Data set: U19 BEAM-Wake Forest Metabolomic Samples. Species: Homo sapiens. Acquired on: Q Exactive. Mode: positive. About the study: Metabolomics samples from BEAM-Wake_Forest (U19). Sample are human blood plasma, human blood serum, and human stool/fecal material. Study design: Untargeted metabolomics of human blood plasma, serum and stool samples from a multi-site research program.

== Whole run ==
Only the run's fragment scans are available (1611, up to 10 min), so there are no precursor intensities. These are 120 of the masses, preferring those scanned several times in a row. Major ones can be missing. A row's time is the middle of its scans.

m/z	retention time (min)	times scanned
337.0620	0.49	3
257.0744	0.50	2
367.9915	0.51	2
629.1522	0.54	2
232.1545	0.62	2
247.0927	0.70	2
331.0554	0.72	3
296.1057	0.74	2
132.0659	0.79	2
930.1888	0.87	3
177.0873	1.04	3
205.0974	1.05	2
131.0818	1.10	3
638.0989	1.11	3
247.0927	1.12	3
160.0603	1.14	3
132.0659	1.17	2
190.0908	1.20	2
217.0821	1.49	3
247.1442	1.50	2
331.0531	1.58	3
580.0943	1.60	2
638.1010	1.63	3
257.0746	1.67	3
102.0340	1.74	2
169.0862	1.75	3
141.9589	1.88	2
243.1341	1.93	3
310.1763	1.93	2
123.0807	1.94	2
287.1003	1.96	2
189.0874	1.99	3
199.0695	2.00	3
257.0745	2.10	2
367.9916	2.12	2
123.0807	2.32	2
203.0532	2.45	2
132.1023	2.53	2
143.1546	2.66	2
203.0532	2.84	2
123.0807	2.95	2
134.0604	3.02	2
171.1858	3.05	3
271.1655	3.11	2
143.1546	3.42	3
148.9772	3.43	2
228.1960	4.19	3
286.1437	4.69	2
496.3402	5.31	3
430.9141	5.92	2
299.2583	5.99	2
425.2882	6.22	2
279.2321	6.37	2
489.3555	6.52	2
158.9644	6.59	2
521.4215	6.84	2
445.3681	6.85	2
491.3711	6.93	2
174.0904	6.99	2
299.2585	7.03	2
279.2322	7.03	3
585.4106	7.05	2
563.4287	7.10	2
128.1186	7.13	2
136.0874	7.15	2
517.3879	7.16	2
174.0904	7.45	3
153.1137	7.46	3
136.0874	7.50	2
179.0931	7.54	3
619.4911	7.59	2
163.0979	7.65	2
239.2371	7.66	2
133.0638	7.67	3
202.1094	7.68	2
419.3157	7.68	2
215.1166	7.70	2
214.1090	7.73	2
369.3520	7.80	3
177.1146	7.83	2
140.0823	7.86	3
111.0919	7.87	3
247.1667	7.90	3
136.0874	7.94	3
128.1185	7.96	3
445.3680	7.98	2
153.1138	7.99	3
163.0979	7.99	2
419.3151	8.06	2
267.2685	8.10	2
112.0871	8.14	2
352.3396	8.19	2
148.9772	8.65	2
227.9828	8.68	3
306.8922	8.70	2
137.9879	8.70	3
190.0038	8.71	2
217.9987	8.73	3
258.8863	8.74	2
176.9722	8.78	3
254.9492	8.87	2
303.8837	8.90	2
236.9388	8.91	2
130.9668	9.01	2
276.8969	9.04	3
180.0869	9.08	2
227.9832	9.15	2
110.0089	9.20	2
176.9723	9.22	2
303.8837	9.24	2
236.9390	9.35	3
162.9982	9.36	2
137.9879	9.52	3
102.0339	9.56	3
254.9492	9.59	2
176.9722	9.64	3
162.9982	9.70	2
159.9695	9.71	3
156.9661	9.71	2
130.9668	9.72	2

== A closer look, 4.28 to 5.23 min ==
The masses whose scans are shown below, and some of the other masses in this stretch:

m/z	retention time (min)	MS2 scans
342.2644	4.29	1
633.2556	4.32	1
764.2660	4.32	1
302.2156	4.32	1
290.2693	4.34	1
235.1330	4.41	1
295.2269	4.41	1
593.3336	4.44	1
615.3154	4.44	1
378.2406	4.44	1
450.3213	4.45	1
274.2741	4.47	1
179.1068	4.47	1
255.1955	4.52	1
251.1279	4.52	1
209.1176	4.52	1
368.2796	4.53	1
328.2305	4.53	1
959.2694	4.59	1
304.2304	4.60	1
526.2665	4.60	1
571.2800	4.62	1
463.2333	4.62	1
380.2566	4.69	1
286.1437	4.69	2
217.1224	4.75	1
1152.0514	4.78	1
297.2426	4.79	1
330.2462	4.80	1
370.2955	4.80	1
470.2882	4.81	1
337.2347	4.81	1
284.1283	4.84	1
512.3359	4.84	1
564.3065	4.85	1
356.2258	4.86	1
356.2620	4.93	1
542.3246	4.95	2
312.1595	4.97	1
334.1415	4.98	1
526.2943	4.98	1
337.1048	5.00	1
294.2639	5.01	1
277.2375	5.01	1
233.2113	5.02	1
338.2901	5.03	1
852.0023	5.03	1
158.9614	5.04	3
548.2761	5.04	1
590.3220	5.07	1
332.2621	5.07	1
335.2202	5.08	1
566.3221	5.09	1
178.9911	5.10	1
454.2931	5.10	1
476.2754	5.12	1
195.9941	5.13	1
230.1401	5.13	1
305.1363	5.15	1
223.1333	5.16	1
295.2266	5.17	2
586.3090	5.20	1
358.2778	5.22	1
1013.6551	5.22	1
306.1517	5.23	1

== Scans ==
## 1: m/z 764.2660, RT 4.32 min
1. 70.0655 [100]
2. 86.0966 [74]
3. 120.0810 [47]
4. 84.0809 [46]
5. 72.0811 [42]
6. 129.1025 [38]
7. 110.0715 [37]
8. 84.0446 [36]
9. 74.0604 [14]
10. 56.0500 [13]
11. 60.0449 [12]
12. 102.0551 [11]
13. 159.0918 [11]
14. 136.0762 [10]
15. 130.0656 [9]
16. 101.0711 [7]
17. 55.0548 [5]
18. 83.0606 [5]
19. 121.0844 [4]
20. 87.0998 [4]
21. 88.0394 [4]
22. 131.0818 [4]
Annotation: Fragments with one fitting formula: 159.0918 C10H11N2+, 136.0762 C8H10NO+, 130.0656 C9H8N+, 129.1025 C6H13N2O+, 120.0810 C8H10N+, 110.0715 C5H8N3+, 102.0551 C4H8NO2+, 101.0711 C4H9N2O+, 86.0966 C5H12N+, 84.0809 C5H10N+, 84.0446 C4H6NO+, 74.0604 C3H8NO+, 72.0811 C4H10N+, 70.0655 C4H8N+, 60.0449 C2H6NO+, 56.0500 C3H6N+, 55.0548 C4H7+. No confident formula. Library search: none.

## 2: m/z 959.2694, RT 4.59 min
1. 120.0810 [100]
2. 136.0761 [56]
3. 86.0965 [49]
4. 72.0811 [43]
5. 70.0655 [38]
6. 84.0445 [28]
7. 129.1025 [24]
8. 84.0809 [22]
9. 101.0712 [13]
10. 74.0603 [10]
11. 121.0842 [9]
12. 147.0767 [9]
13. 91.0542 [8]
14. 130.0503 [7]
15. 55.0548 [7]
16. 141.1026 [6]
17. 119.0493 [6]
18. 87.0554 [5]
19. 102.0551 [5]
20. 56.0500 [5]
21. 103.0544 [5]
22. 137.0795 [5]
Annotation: Fragments with one fitting formula: 147.0767 C5H11N2O3+, 141.1026 C7H13N2O+, 136.0761 C8H10NO+, 130.0503 C5H8NO3+, 129.1025 C6H13N2O+, 120.0810 C8H10N+, 102.0551 C4H8NO2+, 101.0712 C4H9N2O+, 91.0542 C7H7+, 87.0554 C3H7N2O+, 86.0965 C5H12N+, 84.0809 C5H10N+, 84.0445 C4H6NO+, 74.0603 C3H8NO+, 72.0811 C4H10N+, 70.0655 C4H8N+, 55.0548 C4H7+. No confident formula. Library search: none.

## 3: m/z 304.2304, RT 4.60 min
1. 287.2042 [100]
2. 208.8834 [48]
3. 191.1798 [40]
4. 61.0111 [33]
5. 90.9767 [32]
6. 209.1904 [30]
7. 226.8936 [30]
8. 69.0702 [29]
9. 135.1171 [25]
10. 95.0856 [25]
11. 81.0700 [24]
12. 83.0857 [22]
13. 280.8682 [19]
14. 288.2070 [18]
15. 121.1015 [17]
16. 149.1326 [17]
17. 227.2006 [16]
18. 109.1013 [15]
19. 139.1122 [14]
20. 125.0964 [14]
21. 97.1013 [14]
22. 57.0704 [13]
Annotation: Ion formula C16H34NO2S+; adduct and structure open.
Peaks: 57.0704: C4H9+ | 61.0111: C2H5S+ | 69.0702: C5H9+ | 81.0700: C6H9+ | 83.0857: C6H11+ | 95.0856: C7H11+ | 97.1013: C7H13+ | 109.1013: C8H13+ | 121.1015: C9H13+ | 125.0964: C8H13O+ | 135.1171: C10H15+ | 139.1122: C9H15O+ | 149.1326: C11H17+ | 191.1798: C14H23+ | 209.1904: C14H25O+ | 227.2006: C14H27O2+ loss of C2H7NS | 287.2042: C16H31O2S+ loss of NH3

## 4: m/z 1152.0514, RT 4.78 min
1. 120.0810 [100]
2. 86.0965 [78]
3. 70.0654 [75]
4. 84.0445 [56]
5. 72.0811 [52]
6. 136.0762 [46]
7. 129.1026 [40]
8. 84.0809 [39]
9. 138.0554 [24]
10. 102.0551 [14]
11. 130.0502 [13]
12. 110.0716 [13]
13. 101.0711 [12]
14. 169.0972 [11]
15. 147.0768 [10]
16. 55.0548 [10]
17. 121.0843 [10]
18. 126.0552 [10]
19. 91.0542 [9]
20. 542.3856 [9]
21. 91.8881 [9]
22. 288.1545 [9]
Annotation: Fragments with one fitting formula: 169.0972 C8H13N2O2+, 147.0768 C5H11N2O3+, 138.0554 C7H8NO2+, 136.0762 C8H10NO+, 130.0502 C5H8NO3+, 129.1026 C6H13N2O+, 126.0552 C6H8NO2+, 120.0810 C8H10N+, 110.0716 C5H8N3+, 102.0551 C4H8NO2+, 101.0711 C4H9N2O+, 91.0542 C7H7+, 86.0965 C5H12N+, 84.0809 C5H10N+, 84.0445 C4H6NO+, 72.0811 C4H10N+, 70.0654 C4H8N+, 55.0548 C4H7+. No confident formula. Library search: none.

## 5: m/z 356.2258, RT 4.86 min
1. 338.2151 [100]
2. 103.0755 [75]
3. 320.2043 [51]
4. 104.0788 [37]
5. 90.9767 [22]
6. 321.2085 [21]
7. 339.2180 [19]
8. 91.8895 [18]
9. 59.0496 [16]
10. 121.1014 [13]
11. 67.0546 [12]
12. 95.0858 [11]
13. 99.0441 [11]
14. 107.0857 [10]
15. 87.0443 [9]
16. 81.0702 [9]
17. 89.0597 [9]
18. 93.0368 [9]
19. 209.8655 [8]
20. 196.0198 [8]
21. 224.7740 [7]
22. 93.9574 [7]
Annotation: Level 4: C19H33NO3S | [M+H]+.
Peaks: 59.0496: C3H7O+ | 67.0546: C5H7+ | 81.0702: C6H9+ | 87.0443: C4H7O2+ | 93.0368: C3H9OS+ | 95.0858: C7H11+ | 99.0441: C5H7O2+ | 103.0755: C5H11O2+ | 107.0857: C8H11+ | 121.1014: C9H13+ | 320.2043: C19H30NOS+ loss of 2 H2O | 338.2151: C19H32NO2S+ loss of H2O

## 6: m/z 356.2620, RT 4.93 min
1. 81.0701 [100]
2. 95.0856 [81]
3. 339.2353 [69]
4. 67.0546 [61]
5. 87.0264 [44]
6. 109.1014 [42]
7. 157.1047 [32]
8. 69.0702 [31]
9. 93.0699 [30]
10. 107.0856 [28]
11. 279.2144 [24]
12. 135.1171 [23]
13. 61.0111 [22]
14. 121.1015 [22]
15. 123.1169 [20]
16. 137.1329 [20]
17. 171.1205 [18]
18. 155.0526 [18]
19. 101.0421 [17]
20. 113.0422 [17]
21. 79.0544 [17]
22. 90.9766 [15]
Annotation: Level 4: C20H38NO2S+.
Peaks: 61.0111: C2H5S+ | 67.0546: C5H7+ | 69.0702: C5H9+ | 79.0544: C6H7+ | 81.0701: C6H9+ | 87.0264: C4H7S+ | 93.0699: C7H9+ | 95.0856: C7H11+ | 101.0421: C5H9S+ | 107.0856: C8H11+ | 109.1014: C8H13+ | 113.0422: C6H9S+ | 121.1015: C9H13+ | 123.1169: C9H15+ | 135.1171: C10H15+ | 137.1329: C10H17+ | 155.0526: C8H11OS+ | 157.1047: C9H17S+ loss of C11H21NO2 | 171.1205: C10H19S+ loss of C10H19NO2 | 279.2144: C18H31S+ loss of C2H7NO2 | 339.2353: C20H35O2S+ loss of NH3

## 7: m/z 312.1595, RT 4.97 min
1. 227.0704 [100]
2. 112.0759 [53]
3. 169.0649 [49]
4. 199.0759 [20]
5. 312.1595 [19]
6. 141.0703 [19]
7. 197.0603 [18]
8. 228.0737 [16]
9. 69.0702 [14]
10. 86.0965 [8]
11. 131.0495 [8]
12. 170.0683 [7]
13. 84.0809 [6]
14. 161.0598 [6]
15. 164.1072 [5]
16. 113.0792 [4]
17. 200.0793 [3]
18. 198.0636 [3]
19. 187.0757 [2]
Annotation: [M+H]+ of C19H21NO3, probably Piperettine, O=C(C=CC=CC=Cc1ccc2c(c1)OCO2)N1CCCCC1. Class: Benzodioxoles.
Peaks: 69.0702: C5H9+ | 84.0809: C5H10N+ tetrahydropyridinium (piperidine type) | 86.0965: C5H12N+ (*N1CCCCC1) | 112.0759: C6H10NO+ (*C(=O)N1CCCCC1) | 131.0495: C9H7O+ loss of C10H15NO2 | 141.0703: C11H9+ loss of C8H13NO3 | 161.0598: C10H9O2+ loss of C9H13NO | 164.1072: C10H14NO+ (*C=CC=CC(=O)N1CCCCC1) | 169.0649: C12H9O+ loss of C7H13NO2 | 197.0603: C13H9O2+ loss of C6H13NO | 199.0759: C13H11O2+ (*C=CC=CC=Cc1ccc2c(c1)OCO2) | 227.0704: C14H11O3+ (*C(=O)C=CC=CC=Cc1ccc2c(c1)OCO2) | 312.1595: C19H22NO3+ precursor
Ranked candidates for C19H21NO3 [M+H]+: Piperettine, O=C(C=CC=CC=Cc1ccc2c(c1)OCO2)N1CCCCC1 (0.72) | not listed (0.28)

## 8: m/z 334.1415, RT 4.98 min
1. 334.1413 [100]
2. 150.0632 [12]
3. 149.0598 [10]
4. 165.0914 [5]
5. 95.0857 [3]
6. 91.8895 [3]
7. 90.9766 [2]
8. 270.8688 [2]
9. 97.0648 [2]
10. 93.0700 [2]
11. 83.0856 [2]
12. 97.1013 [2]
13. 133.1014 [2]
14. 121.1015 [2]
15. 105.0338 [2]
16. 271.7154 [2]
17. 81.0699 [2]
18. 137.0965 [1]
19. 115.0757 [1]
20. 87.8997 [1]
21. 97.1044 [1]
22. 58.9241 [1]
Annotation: Elutes with scan 7, and the two masses fit one molecule, C19H21NO3, as [M+H]+ there and [M+Na]+ here. So this ion is probably C19H21NNaO3+.
Peaks: 81.0699: C6H9+ | 83.0856: C6H11+ | 93.0700: C7H9+ | 95.0857: C7H11+ | 97.0648: C6H9O+ | 97.1013: C7H13+ | 105.0338: C7H5O+ | 115.0757: C6H11O2+ | 121.1015: C9H13+ | 133.1014: C10H13+ | 137.0965: C9H13O+ loss of C10H8NNaO2 | 149.0598: C9H9O2+ loss of C10H12NNaO | 165.0914: C10H13O2+ loss of C9H8NNaO | 334.1413: C19H21NNaO3+ precursor

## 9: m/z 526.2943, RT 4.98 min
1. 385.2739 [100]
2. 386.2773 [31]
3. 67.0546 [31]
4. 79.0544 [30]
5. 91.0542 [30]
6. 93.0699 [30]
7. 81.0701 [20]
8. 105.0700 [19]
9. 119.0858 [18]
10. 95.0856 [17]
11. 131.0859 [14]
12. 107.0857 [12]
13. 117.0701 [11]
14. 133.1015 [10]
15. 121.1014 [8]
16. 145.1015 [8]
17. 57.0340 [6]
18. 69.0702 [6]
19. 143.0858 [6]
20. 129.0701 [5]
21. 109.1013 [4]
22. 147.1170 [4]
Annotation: Level 3: LPE 22:6 | C27H44NO7P | [M+H]+.
Peaks: 57.0340: C3H5O+ | 67.0546: C5H7+ | 69.0702: C5H9+ | 79.0544: C6H7+ | 81.0701: C6H9+ | 91.0542: C7H7+ | 93.0699: C7H9+ | 95.0856: C7H11+ | 105.0700: C8H9+ | 107.0857: C8H11+ | 109.1013: C8H13+ | 117.0701: C9H9+ | 119.0858: C9H11+ | 121.1014: C9H13+ | 129.0701: C10H9+ | 131.0859: C10H11+ | 133.1015: C10H13+ | 143.0858: C11H11+ | 145.1015: C11H13+ | 147.1170: C11H15+ | 385.2739: C25H37O3+ loss of C2H8NO4P

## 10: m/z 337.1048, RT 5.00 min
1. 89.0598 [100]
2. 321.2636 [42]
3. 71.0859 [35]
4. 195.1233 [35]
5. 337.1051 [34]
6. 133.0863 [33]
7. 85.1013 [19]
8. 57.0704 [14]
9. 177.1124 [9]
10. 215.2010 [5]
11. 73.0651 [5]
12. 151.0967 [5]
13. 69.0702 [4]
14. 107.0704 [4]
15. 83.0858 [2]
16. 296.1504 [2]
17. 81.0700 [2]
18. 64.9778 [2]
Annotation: Ion formula probably C18H18NaO5+. This ion alone may not settle the call.
Peaks: 57.0704: C4H9+ | 71.0859: C5H11+ | 73.0651: C4H9O+ | 85.1013: C6H13+ | 337.1051: C18H18NaO5+ precursor

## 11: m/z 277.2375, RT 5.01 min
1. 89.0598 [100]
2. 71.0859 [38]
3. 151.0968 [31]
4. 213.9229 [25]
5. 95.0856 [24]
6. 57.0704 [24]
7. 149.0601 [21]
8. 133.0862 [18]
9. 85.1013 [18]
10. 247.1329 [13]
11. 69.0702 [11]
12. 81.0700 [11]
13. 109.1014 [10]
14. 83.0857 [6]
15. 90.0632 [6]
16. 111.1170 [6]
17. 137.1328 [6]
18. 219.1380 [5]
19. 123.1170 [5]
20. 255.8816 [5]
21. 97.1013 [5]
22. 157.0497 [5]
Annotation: [M+H]+ of C15H32O4; best candidate, uncertain: 2-[2-(2-nonoxyethoxy)ethoxy]ethanol, CCCCCCCCCOCCOCCOCCO. Class: Organooxygen compounds.
Peaks: 57.0704: C4H9+ | 69.0702: C5H9+ | 71.0859: C5H11+ | 81.0700: C6H9+ | 83.0857: C6H11+ | 85.1013: C6H13+ loss of C9H20O4 | 95.0856: C7H11+ | 97.1013: C7H13+ | 109.1014: C8H13+ | 111.1170: C8H15+ | 123.1170: C9H15+ | 137.1328: C10H17+ | 151.0968: C6H15O4+ loss of C9H18
Ranked candidates for C15H32O4 [M+H]+: 2-[2-(2-nonoxyethoxy)ethoxy]ethanol, CCCCCCCCCOCCOCCOCCO (0.64) | not listed (0.36)

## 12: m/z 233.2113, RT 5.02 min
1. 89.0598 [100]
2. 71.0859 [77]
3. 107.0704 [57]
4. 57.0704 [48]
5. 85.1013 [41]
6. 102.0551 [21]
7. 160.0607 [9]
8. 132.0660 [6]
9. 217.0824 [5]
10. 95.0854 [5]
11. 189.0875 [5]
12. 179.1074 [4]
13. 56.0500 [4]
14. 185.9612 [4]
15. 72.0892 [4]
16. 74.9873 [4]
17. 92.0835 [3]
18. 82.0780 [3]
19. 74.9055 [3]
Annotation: [M+H]+ of C13H28O3; best candidate, uncertain: 2-(2-nonoxyethoxy)ethanol, CCCCCCCCCOCCOCCO.
Peaks: 57.0704: C4H9+ loss of C9H20O3 | 71.0859: C5H11+ loss of C8H18O3 | 85.1013: C6H13+ loss of C7H16O3 | 95.0854: C7H11+ | 107.0704: C4H11O3+ loss of C9H18
Ranked candidates for C13H28O3 [M+H]+: 2-(2-nonoxyethoxy)ethanol, CCCCCCCCCOCCOCCO (0.56) | 2-[2-(7-methyloctoxy)ethoxy]ethanol, CC(C)CCCCCCOCCOCCO (0.04) | not listed (0.40)

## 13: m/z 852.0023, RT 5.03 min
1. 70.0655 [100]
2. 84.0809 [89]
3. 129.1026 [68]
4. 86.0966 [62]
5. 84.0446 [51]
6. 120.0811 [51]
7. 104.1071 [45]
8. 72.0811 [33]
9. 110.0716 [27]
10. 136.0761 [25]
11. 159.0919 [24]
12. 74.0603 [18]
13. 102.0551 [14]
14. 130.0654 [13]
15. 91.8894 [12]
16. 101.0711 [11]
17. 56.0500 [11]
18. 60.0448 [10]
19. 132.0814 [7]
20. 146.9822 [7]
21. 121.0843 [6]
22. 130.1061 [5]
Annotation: Fragments with one fitting formula: 159.0919 C10H11N2+, 136.0761 C8H10NO+, 132.0814 C9H10N+, 130.0654 C9H8N+, 129.1026 C6H13N2O+, 120.0811 C8H10N+, 110.0716 C5H8N3+, 104.1071 C5H14NO+, 102.0551 C4H8NO2+, 101.0711 C4H9N2O+, 86.0966 C5H12N+, 84.0809 C5H10N+, 84.0446 C4H6NO+, 74.0603 C3H8NO+, 72.0811 C4H10N+, 70.0655 C4H8N+, 60.0448 C2H6NO+, 56.0500 C3H6N+. No confident formula. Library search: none.

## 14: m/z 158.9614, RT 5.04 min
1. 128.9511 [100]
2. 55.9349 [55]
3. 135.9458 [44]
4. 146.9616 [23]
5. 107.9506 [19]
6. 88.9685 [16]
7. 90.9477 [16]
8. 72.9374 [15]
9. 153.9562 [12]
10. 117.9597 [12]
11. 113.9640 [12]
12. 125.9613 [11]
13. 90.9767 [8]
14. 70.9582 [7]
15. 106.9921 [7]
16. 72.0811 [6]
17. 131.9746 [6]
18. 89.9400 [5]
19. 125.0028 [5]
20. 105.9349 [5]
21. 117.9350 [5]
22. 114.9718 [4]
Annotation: Reads as salt cluster ion.

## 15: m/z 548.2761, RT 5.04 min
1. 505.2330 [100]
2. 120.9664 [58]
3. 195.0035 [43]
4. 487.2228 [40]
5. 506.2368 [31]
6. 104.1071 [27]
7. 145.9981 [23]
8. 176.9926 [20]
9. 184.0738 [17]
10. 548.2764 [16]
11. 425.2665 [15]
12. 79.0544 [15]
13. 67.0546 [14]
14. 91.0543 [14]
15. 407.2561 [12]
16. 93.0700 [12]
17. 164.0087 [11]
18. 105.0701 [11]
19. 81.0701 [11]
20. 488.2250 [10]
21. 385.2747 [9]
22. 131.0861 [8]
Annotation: Appears at about the same time as scan 9, and the two masses fit one molecule, C27H44NO7P, as [M+H]+ there and [M+Na]+ here. That would make the ion C27H44NNaO7P+.
Peaks: 67.0546: C5H7+ | 79.0544: C6H7+ | 81.0701: C6H9+ | 91.0543: C7H7+ | 93.0700: C7H9+ | 104.1071: C5H14NO+ | 105.0701: C8H9+ | 131.0861: C10H11+ | 145.9981: C2H6NNaO3P+ | 164.0087: C2H8NNaO4P+ | 176.9926: C3H7NaO5P+ | 195.0035: C3H9NaO6P+ | 385.2747: C25H37O3+ loss of C2H7NNaO4P | 407.2561: C25H36NaO3+ loss of C2H8NO4P | 487.2228: C25H37NaO6P+ loss of C2H7NO | 505.2330: C25H39NaO7P+ loss of C2H5N | 548.2764: C27H44NNaO7P+ precursor

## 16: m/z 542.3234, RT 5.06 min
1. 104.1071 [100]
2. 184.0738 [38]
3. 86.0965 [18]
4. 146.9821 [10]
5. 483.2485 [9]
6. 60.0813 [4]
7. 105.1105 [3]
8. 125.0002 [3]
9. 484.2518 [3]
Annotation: Probably LPC 20:5, C28H48NO7P, as [M+H]+.
Peaks: 86.0965: C5H12N+ | 104.1071: C5H14NO+ | 184.0738: C5H15NO4P+

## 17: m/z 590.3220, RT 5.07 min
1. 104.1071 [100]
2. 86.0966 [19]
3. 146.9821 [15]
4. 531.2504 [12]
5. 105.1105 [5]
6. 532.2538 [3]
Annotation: Tentatively the lipid LPC 22:6 (C30H50NO7P, [M+Na]+).
Peaks: 86.0966: C5H12N+ | 104.1071: C5H14NO+ | 146.9821: C2H5NaO4P+ | 531.2504: C27H41NaO7P+ loss of C3H9N

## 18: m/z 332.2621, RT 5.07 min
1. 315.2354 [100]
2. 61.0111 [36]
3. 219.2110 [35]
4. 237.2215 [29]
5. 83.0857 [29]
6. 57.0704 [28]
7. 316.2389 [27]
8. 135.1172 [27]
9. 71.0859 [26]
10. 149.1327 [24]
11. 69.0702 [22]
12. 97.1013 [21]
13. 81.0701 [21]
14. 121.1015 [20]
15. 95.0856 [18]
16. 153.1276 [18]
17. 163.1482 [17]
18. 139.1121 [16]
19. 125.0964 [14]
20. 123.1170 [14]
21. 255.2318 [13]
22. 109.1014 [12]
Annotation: Ion formula probably C18H38NO2S+. This scan alone may not settle the call.
Peaks: 57.0704: C4H9+ | 61.0111: C2H5S+ | 69.0702: C5H9+ | 71.0859: C5H11+ | 81.0701: C6H9+ | 83.0857: C6H11+ | 95.0856: C7H11+ | 97.1013: C7H13+ | 109.1014: C8H13+ | 121.1015: C9H13+ | 123.1170: C9H15+ | 125.0964: C8H13O+ | 135.1172: C10H15+ | 139.1121: C9H15O+ | 149.1327: C11H17+ | 153.1276: C10H17O+ | 163.1482: C12H19+ | 219.2110: C16H27+ | 237.2215: C16H29O+ | 255.2318: C16H31O2+ loss of C2H7NS | 315.2354: C18H35O2S+ loss of NH3

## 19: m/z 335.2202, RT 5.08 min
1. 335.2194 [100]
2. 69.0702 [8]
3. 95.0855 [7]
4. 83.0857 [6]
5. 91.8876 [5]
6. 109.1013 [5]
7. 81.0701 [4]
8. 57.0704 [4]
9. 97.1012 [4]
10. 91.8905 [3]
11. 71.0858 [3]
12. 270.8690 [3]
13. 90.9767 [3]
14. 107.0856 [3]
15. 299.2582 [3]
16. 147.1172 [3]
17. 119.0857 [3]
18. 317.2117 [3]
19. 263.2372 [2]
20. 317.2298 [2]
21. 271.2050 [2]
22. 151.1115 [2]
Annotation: C18H32NaO4+; most likely C18H32O4 as [M+Na]+. No structure assigned. This scan alone may not settle the call.
Peaks: 57.0704: C4H9+ | 69.0702: C5H9+ | 71.0858: C5H11+ | 81.0701: C6H9+ | 83.0857: C6H11+ | 95.0855: C7H11+ | 97.1012: C7H13+ | 107.0856: C8H11+ | 109.1013: C8H13+ | 119.0857: C9H11+ | 147.1172: C11H15+ | 151.1115: C10H15O+ loss of C8H17NaO3 | 335.2194: C18H32NaO4+ precursor

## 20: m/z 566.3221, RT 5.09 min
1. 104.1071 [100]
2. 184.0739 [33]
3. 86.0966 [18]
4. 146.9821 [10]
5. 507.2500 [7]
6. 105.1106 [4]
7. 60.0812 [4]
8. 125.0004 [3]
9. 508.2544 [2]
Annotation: C28H50NNaO7P+; most likely C28H50NO7P as [M+Na]+. No structure assigned. Class: Glycerophospholipids.
Peaks: 86.0966: C5H12N+ | 104.1071: C5H14NO+ | 146.9821: C2H5NaO4P+ | 507.2500: C25H41NaO7P+ loss of C3H9N

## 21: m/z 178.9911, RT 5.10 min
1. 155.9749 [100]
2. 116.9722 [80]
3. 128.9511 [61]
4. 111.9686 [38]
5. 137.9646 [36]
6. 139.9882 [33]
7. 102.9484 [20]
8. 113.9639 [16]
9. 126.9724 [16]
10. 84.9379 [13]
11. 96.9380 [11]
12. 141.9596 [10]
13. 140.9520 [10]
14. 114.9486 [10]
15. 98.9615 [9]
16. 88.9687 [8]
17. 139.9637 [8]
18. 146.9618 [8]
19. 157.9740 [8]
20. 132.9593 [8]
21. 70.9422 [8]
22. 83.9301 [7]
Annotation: Reads as inorganic or metal-containing ion.

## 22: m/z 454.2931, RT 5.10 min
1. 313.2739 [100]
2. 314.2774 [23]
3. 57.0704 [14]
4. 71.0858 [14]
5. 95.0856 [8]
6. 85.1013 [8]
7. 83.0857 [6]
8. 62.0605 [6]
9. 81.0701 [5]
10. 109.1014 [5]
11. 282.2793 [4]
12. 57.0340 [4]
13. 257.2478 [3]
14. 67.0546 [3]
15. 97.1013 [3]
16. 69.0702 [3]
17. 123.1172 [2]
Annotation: lysophosphatidylethanolamine; LPE 16:0; C21H44NO7P; [M+H]+.
Peaks: 57.0704: C4H9+ | 62.0605: C2H8NO+ | 71.0858: C5H11+ | 81.0701: C6H9+ | 83.0857: C6H11+ | 85.1013: C6H13+ | 95.0856: C7H11+ | 109.1014: C8H13+ | 282.2793: C18H36NO+ loss of C3H9O6P | 313.2739: C19H37O3+ loss of C2H8NO4P

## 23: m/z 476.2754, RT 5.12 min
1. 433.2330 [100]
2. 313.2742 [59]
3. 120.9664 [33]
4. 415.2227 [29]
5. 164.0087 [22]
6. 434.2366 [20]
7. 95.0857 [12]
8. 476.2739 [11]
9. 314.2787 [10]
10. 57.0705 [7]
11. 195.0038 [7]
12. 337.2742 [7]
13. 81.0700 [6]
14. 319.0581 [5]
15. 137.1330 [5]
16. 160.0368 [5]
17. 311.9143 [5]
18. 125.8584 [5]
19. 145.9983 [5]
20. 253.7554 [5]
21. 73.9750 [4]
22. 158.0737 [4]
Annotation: Appears at about the same time as scan 22, and the two masses fit one molecule, C21H44NO7P, as [M+H]+ there and [M+Na]+ here. Tentatively the lipid LPE 16:0 (C21H44NO7P, [M+Na]+).
Peaks: 57.0705: C4H9+ | 81.0700: C6H9+ | 95.0857: C7H11+ | 137.1330: C10H17+ | 145.9983: C2H6NNaO3P+ | 164.0087: C2H8NNaO4P+ | 195.0038: C3H9NaO6P+ | 313.2742: C19H37O3+ loss of C2H7NNaO4P | 415.2227: C19H37NaO6P+ loss of C2H7NO | 433.2330: C19H39NaO7P+ loss of C2H5N | 476.2739: C21H44NNaO7P+ precursor

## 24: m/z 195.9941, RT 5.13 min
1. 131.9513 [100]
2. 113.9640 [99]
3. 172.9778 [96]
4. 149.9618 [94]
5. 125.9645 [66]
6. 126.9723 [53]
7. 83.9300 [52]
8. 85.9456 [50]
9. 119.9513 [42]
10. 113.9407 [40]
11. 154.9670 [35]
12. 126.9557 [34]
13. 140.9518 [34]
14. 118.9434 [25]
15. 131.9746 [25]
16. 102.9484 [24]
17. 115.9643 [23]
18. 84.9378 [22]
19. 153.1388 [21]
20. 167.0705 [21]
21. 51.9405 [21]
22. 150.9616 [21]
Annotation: Reads as inorganic or metal-containing ion.

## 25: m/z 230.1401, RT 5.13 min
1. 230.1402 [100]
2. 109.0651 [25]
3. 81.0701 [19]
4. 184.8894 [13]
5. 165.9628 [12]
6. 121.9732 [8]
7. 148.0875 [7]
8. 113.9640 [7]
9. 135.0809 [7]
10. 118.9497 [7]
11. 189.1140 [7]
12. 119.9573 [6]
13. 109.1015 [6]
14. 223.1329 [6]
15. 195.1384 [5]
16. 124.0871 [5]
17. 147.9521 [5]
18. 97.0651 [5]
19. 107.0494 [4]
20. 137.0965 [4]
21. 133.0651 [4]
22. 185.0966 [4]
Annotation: Ion formula probably C12H16N5+. This scan alone may not settle the call.

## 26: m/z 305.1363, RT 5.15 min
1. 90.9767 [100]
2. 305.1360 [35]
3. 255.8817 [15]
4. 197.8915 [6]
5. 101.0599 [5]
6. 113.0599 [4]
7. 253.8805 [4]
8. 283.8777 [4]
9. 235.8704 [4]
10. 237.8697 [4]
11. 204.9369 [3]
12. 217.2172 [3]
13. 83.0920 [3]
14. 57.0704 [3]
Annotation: Ion formula C15H22NaO5+; adduct and structure open. This ion alone may not settle the call. Some main peaks are unassigned, so the spectrum may be mixed.

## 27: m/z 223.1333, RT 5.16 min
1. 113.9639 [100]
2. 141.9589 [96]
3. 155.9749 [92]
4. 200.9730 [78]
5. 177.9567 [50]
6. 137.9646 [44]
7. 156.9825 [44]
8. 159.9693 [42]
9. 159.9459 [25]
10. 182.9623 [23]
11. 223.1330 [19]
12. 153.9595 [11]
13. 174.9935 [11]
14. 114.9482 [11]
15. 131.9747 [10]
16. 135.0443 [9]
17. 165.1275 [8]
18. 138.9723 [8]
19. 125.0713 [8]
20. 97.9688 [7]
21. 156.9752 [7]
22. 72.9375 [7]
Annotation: Reads as inorganic or metal-containing ion. This scan alone may not settle the call.

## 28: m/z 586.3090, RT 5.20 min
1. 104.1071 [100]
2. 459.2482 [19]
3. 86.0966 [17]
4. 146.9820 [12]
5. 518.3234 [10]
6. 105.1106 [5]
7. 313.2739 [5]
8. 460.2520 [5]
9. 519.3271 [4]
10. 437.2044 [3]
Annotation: Fragments with one fitting formula: 104.1071 C5H14NO+, 86.0966 C5H12N+. No confident formula. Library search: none.

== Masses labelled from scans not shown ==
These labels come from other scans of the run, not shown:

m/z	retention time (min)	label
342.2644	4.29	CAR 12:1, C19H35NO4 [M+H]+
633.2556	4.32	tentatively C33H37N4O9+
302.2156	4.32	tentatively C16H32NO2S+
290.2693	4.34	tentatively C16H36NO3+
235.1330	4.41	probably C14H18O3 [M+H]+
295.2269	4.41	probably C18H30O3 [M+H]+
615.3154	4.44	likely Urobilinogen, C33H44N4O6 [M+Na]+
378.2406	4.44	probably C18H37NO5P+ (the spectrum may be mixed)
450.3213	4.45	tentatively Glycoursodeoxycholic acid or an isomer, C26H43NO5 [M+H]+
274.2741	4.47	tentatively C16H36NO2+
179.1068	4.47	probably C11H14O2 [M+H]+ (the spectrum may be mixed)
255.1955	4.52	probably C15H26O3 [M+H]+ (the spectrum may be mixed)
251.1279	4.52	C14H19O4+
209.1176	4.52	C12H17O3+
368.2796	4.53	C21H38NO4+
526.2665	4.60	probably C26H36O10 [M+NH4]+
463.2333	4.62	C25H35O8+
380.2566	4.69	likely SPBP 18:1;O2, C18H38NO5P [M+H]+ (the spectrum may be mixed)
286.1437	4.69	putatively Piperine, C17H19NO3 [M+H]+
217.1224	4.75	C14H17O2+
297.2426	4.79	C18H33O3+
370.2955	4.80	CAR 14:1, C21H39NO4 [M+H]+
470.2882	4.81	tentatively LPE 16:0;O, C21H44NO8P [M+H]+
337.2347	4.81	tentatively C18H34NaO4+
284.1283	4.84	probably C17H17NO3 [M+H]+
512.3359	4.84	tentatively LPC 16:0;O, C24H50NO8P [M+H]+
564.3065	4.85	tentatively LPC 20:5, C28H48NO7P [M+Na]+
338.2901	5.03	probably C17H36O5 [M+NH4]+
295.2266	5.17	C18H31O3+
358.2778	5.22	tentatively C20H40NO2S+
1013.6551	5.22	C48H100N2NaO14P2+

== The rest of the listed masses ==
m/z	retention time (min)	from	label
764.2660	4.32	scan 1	no label
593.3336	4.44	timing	probably [M+H]+ of the molecule that gives 615.3154 (likely Urobilinogen)
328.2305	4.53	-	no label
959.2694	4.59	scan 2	no label
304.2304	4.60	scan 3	C16H34NO2S+
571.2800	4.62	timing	probably [2M+H]+ of the molecule that gives 286.1437 (putatively Piperine)
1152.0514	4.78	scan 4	no label
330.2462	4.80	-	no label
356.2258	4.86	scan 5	probably C19H33NO3S [M+H]+
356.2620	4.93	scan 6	C20H38NO2S+
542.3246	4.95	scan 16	likely LPC 20:5, C28H48NO7P [M+H]+
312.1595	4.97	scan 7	likely Piperettine, C19H21NO3 [M+H]+
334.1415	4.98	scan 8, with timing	probably [M+Na]+ of the molecule that gives 312.1595 (likely Piperettine)
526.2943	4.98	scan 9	LPE 22:6, C27H44NO7P [M+H]+
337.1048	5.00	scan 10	tentatively C18H18NaO5+
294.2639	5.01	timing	probably [M+NH4]+ of the molecule that gives 277.2375 (tentatively 2-[2-(2-nonoxyethoxy)ethoxy]ethanol), usually a lab contaminant
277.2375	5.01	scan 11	tentatively 2-[2-(2-nonoxyethoxy)ethoxy]ethanol, C15H32O4 [M+H]+, usually a lab contaminant
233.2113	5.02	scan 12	tentatively 2-(2-nonoxyethoxy)ethanol, C13H28O3 [M+H]+, usually a lab contaminant
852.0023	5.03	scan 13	no label
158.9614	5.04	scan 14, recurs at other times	probably a salt cluster ion (perhaps background, or a peak's tail)
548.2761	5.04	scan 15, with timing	probably [M+Na]+ of the molecule that gives 526.2943 (LPE 22:6)
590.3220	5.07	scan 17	tentatively LPC 22:6, C30H50NO7P [M+Na]+
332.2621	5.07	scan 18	tentatively C18H38NO2S+
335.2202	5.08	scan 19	probably C18H32O4 [M+Na]+
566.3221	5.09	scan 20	probably C28H50NO7P [M+Na]+
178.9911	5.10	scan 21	probably an inorganic or metal-containing ion
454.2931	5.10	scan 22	LPE 16:0, C21H44NO7P [M+H]+
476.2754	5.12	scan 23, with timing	probably [M+Na]+ of the molecule that gives 454.2931 (LPE 16:0)
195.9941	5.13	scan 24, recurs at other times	probably an inorganic or metal-containing ion (perhaps background, or a peak's tail)
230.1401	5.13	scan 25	tentatively C12H16N5+
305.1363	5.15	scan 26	probably C15H22NaO5+ (the spectrum may be mixed)
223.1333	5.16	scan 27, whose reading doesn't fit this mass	no label
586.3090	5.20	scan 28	no label
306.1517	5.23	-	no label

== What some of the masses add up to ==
- At 4.44 min, 2 masses probably come from one molecule, likely Urobilinogen (C33H44N4O6): 615.3154 [M+Na]+ and 593.3336 [M+H]+.
- At 4.69 min, 2 masses probably come from one molecule, putatively Piperine (C17H19NO3): 286.1437 [M+H]+ and 571.2800 [2M+H]+.
- At 4.97 min, 2 masses probably come from one molecule, likely Piperettine (C19H21NO3): 312.1595 [M+H]+ and 334.1415 [M+Na]+.
- At 4.98 min, 2 masses probably come from one molecule, LPE 22:6 (C27H44NO7P): 526.2943 [M+H]+ and 548.2761 [M+Na]+.
- At 5.01 min, 2 masses probably come from one molecule, tentatively 2-[2-(2-nonoxyethoxy)ethoxy]ethanol (C15H32O4), usually a lab contaminant: 277.2375 [M+H]+ and 294.2639 [M+NH4]+.
- At 5.10 min, 2 masses probably come from one molecule, LPE 16:0 (C21H44NO7P): 454.2931 [M+H]+ and 476.2754 [M+Na]+.